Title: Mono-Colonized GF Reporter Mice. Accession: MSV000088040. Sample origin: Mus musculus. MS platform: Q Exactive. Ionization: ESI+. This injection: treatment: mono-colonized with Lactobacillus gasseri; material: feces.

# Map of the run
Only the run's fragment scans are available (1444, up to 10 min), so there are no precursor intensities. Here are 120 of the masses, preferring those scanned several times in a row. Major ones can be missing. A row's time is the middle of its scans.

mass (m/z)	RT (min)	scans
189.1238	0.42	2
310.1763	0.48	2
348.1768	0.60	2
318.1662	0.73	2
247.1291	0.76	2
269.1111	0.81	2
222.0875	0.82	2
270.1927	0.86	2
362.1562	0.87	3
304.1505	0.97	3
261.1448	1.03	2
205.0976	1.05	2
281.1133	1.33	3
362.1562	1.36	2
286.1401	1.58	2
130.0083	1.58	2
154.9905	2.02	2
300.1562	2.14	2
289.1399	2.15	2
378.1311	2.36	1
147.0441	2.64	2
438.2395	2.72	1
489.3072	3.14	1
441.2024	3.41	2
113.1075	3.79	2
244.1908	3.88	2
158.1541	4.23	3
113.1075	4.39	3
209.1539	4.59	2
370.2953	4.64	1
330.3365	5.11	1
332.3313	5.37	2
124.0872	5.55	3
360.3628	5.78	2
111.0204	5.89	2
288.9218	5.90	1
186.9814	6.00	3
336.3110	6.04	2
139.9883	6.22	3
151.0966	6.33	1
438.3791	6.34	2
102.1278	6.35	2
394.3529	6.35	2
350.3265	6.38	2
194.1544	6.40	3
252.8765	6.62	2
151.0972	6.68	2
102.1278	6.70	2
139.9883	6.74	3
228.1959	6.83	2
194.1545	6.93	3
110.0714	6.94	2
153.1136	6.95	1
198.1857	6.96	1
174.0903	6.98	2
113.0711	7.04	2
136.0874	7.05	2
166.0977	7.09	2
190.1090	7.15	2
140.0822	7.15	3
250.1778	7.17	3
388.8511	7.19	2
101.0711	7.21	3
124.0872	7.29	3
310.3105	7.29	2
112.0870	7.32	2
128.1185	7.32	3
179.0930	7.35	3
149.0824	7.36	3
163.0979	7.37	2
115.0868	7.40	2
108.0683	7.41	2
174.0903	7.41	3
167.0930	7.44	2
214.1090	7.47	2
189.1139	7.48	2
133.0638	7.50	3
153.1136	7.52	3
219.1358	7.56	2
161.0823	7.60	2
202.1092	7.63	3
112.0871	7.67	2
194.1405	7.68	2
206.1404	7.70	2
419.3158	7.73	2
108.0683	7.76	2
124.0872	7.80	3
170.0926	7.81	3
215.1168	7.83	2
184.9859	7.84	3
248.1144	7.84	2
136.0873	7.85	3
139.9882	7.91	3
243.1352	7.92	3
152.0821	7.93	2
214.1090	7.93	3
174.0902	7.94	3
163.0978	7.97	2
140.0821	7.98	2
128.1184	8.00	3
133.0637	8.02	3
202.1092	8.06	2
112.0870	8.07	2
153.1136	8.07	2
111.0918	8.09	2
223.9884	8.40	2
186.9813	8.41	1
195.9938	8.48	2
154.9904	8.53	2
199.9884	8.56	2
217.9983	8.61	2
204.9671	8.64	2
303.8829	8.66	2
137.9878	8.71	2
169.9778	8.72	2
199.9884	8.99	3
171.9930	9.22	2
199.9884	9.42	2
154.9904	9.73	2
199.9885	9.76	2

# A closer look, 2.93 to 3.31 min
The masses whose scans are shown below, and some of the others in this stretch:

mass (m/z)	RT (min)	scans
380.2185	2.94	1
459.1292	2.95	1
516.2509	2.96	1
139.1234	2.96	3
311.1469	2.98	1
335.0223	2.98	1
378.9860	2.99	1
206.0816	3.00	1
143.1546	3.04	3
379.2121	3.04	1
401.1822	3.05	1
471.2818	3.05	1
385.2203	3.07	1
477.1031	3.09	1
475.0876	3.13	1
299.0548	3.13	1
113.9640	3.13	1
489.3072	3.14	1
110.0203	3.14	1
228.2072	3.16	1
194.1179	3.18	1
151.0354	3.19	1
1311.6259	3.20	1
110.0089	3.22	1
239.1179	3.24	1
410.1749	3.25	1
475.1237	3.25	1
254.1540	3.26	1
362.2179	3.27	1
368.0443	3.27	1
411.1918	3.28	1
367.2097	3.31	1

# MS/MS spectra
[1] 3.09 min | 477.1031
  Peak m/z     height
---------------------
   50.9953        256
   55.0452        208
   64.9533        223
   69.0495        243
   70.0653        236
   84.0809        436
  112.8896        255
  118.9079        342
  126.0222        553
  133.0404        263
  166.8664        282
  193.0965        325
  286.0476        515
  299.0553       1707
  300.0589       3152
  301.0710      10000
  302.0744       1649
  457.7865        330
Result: Best ion formula, uncertain: C22H21O12+. This scan alone may not settle the call. (p = 0.73).
Assigned peaks: 301.0710: C16H13O6+; 299.0553: C16H11O6+

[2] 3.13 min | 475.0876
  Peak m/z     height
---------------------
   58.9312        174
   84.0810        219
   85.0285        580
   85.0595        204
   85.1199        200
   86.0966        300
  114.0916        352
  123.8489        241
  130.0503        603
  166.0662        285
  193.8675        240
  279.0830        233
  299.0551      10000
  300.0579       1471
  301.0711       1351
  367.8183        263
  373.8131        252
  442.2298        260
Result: Losses from the precursor: C6H8O6 to 299.0551. By mass alone: 130.0503 C5H8NO3+, 85.0285 C4H5O2+.

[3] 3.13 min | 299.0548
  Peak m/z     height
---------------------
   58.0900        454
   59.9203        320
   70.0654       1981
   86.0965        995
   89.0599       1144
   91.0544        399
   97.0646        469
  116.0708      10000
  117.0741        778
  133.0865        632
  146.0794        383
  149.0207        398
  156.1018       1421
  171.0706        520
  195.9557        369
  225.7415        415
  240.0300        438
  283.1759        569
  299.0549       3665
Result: Tentative formulas, best first: C8H15N2O8S+, score 0.60. Assuming C8H15N2O8S+: assigned product ions: 156.1018 C8H14NO2+, 133.0865 C6H13O3+, 116.0708 C5H10NO2+, 97.0646 C6H9O+, 89.0599 C4H9O2+, 86.0965 C5H12N+, 70.0654 C4H8N+.

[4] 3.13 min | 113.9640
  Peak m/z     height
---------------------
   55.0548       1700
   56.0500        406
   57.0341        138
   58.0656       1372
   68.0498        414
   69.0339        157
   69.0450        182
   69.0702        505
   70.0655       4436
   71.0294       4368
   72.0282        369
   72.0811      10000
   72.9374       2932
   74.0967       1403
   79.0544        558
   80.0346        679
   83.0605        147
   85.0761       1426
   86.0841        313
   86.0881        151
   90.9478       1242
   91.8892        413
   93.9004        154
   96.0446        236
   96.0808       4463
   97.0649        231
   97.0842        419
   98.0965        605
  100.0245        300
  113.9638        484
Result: No confident match or formula.

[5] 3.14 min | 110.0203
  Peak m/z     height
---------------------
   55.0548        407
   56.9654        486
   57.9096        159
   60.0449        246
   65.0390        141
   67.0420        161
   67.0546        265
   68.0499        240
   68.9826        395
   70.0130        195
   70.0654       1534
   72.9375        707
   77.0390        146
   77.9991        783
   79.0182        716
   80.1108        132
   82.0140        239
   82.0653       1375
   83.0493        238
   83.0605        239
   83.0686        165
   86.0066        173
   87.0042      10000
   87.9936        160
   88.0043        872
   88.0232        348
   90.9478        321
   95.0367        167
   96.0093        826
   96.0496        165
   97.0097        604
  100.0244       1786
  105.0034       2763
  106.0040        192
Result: Reads as inorganic or metal-containing ion. (p = 0.91)

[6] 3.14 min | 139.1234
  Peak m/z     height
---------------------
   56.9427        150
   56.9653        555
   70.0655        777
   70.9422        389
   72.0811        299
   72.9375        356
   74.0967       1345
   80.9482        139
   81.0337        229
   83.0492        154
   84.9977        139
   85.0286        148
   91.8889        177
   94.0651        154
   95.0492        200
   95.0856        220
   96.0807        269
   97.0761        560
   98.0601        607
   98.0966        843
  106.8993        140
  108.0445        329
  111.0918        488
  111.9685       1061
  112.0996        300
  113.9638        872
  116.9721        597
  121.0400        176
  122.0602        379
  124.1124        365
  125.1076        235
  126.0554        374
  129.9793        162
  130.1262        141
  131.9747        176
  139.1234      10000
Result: Best ion formula, uncertain: C8H15N2+. This spectrum alone may not be enough to confirm it.

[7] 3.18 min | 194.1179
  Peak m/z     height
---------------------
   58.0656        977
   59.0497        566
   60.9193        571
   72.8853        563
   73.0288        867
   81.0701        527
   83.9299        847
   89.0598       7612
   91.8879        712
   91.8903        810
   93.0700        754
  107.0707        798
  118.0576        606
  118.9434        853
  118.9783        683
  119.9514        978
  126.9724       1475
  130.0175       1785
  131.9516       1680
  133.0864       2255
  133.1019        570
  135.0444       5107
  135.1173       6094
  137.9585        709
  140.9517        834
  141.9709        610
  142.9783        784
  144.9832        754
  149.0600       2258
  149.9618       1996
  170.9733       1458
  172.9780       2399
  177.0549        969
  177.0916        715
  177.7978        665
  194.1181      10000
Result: Best ion formula, uncertain: C11H16NO2+. This scan alone may not settle the call. (p = 0.90).
Assigned peaks: 194.1181: C11H16NO2+ (precursor); 177.0916: C11H13O2+ loss of NH3; 149.0600: C9H9O2+ loss of C2H7N; 135.1173: C10H15+ loss of CHNO2; 135.0444: C8H7O2+ loss of C3H9N; 133.1019: C10H13+ loss of CH3NO2; 93.0700: C7H9+; 81.0701: C6H9+; 73.0288: C3H5O2+; 59.0497: C3H7O+; 58.0656: C3H8N+

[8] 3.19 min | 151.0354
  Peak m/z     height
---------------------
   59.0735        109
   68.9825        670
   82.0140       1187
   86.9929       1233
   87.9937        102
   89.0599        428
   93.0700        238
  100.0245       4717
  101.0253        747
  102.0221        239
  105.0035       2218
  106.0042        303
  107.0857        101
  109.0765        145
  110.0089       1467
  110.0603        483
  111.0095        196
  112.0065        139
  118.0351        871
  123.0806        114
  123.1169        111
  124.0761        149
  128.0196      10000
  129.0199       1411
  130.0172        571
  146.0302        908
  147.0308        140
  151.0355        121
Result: Likely magnesium adduct ion: MgC5H7N2O2+. (p = 0.79)

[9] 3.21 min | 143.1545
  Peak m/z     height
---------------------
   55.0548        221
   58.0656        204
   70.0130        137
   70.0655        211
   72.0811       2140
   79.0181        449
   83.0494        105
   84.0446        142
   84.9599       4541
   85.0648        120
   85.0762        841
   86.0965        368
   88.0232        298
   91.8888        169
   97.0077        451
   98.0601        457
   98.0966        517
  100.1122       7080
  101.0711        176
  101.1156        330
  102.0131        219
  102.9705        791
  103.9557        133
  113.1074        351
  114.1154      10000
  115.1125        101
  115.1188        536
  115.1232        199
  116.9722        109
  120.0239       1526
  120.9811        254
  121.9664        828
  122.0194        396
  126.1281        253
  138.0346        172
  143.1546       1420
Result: Likely formula C8H18N2 ([M+H]+, ion C8H19N2+). (p = 0.74).
Assigned peaks: 143.1546: C8H19N2+ (precursor); 100.1122: C6H14N+ loss of C2H5N; 98.0966: C6H12N+ loss of C2H7N; 85.0762: C4H9N2+ loss of C4H10; 72.0811: C4H10N+ loss of C4H9N

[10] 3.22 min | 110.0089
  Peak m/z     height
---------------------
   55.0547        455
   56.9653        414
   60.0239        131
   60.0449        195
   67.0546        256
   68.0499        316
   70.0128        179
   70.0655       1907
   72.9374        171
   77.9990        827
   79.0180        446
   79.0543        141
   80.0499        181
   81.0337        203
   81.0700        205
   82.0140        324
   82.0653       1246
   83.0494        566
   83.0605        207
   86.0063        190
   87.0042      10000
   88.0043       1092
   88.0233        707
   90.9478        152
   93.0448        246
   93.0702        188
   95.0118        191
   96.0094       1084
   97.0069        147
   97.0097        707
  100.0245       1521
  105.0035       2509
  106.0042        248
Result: Likely magnesium adduct ion: MgC3H4NO2+. (p = 0.94)

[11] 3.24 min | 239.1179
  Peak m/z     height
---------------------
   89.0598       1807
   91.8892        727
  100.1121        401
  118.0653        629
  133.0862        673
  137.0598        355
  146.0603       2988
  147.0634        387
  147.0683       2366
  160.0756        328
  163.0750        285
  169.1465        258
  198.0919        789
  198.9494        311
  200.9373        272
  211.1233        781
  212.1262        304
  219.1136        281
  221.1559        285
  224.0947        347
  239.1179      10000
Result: Likely calcium adduct ion: CaC9H19N4O+. (p = 0.51)

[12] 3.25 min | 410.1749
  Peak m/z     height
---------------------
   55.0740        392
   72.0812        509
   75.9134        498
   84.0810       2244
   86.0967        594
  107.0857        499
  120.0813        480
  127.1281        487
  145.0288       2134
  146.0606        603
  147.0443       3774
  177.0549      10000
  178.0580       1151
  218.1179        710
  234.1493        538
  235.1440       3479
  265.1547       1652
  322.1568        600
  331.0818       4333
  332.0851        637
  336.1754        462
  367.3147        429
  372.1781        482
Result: Likely formula C19H27N3O5S ([M+H]+, ion C19H28N3O5S+). This scan alone may not settle the call. (p = 0.72).
Assigned peaks: 336.1754: C17H26N3O2S+ loss of C2H2O3; 322.1568: C19H20N3O2+; 265.1547: C14H21N2O3+; 235.1440: C13H19N2O2+; 234.1493: C14H20NO2+; 218.1179: C13H16NO2+; 177.0549: C10H9O3+; 147.0443: C9H7O2+; 146.0606: C9H8NO+; 145.0288: C9H5O2+; 120.0813: C8H10N+; 107.0857: C8H11+; 86.0967: C5H12N+; 84.0810: C5H10N+; 72.0812: C4H10N+

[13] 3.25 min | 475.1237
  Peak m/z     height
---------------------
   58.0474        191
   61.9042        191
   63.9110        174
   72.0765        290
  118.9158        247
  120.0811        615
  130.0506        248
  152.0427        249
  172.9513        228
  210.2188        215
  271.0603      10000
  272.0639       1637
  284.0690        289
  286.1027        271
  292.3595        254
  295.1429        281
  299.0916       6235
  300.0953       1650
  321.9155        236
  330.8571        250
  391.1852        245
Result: Likely formula C23H22O11 ([M+H]+, ion C23H23O11+). (p = 0.74).
Candidates for C23H22O11 [M+H]+, with the chance of each: CCOc1ccc(-c2cc(=O)c3c(O)cc(OC4OC(C(=O)O)C(O)C(O)C4O)cc3o2)cc1 (in silico) 0.09; CCOc1cc(O)c2c(=O)cc(-c3ccc(OC4OC(C(=O)O)C(O)C(O)C4O)cc3)oc2c1 (in silico) 0.08; none of these 0.83
Assigned peaks: 299.0916: C17H15O5+; 271.0603: C15H11O5+

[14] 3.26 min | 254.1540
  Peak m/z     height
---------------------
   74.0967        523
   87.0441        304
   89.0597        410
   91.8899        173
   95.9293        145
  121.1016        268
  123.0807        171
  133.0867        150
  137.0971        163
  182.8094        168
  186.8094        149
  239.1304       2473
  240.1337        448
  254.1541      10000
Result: Tentative formulas, best first: C17H20NO+, score 0.90. The first would be C17H19NO as [M+H]+. Assuming C17H20NO+: assigned ions: 137.0971 C9H13O+, 123.0807 C8H11O+, 121.1016 C9H13+, 74.0967 C4H12N+.

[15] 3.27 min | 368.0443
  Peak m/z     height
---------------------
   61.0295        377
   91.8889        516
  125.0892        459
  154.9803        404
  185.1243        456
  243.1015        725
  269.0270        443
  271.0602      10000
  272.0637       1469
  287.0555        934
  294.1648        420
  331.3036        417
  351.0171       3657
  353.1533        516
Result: Likely formula C15H10O8S ([M+NH4]+, ion C15H14NO8S+). (p = 0.86).
Assigned peaks: 351.0171: C15H11O8S+ loss of NH3; 287.0555: C15H11O6+ loss of H3NO2S; 271.0602: C15H11O5+ loss of H3NO3S

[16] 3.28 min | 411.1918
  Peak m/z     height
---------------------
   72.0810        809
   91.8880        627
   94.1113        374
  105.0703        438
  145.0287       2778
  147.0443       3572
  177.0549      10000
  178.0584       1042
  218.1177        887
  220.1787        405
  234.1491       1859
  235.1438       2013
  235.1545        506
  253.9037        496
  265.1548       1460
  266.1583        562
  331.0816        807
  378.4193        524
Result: Tentatively COc1cc(C=CC(=O)NCCCCNC(=O)C=Cc2ccc(O)cc2)ccc1O (C23H26N2O5, [M+H]+). (p = 0.69). Likely class: Cinnamic acids and derivatives.
Candidates for C23H26N2O5 [M+H]+, with the chance of each: COc1cc(C=CC(=O)NCCCCNC(=O)C=Cc2ccc(O)cc2)ccc1O 0.69; Coumaroyl feruloylputrescine, COc1cc(C=CC(=O)N(CCCCN)C(=O)C=Cc2ccc(O)cc2)ccc1O 0.04; none of these 0.27
Assigned peaks: 265.1548: C14H21N2O3+; 235.1438: C13H19N2O2+; 234.1491: C14H20NO2+; 218.1177: C13H16NO2+; 177.0549: C10H9O3+; 147.0443: C9H7O2+; 145.0287: C9H5O2+; 105.0703: C8H9+; 72.0810: C4H10N+

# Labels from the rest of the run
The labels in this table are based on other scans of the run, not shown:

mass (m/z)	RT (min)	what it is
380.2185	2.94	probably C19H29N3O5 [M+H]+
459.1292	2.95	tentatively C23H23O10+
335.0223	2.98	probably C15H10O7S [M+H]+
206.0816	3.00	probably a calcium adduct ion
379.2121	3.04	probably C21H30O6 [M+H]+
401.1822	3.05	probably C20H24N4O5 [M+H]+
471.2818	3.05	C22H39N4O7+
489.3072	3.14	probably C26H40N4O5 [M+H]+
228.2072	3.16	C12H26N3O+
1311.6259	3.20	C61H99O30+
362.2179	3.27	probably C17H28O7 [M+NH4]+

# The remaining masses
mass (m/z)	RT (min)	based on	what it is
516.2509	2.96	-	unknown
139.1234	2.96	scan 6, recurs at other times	tentatively C8H15N2+ (perhaps background, or a peak's tail)
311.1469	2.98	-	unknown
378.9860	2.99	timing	probably [M+2Na-H]+ of the molecule that gives 335.0223 (C15H10O7S)
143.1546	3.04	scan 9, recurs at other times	probably C8H18N2 [M+H]+ (perhaps background, or a peak's tail)
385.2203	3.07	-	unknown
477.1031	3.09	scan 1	tentatively C22H21O12+
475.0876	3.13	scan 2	unknown
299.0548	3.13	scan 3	unknown
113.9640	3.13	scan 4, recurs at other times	unknown (perhaps background, or a peak's tail)
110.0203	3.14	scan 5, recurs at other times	probably an inorganic or metal-containing ion (perhaps background, or a peak's tail)
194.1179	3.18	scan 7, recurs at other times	tentatively C11H16NO2+ (perhaps background, or a peak's tail)
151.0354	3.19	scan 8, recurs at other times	probably a magnesium adduct ion (perhaps background, or a peak's tail)
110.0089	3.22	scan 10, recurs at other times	probably a magnesium adduct ion (perhaps background, or a peak's tail)
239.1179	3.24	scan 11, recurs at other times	probably a calcium adduct ion (perhaps background, or a peak's tail)
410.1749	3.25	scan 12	probably C19H27N3O5S [M+H]+
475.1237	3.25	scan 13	probably C23H22O11 [M+H]+
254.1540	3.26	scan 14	unknown
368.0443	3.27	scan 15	probably C15H10O8S [M+NH4]+
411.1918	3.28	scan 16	tentatively COc1cc(C=CC(=O)NCCCCNC(=O)C=Cc2ccc(O)cc2)ccc1O, C23H26N2O5 [M+H]+
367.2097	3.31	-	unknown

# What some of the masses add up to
- At 2.98 min, 2 masses probably come from one molecule, C15H10O7S: 335.0223 [M+H]+ and 378.9860 [M+2Na-H]+.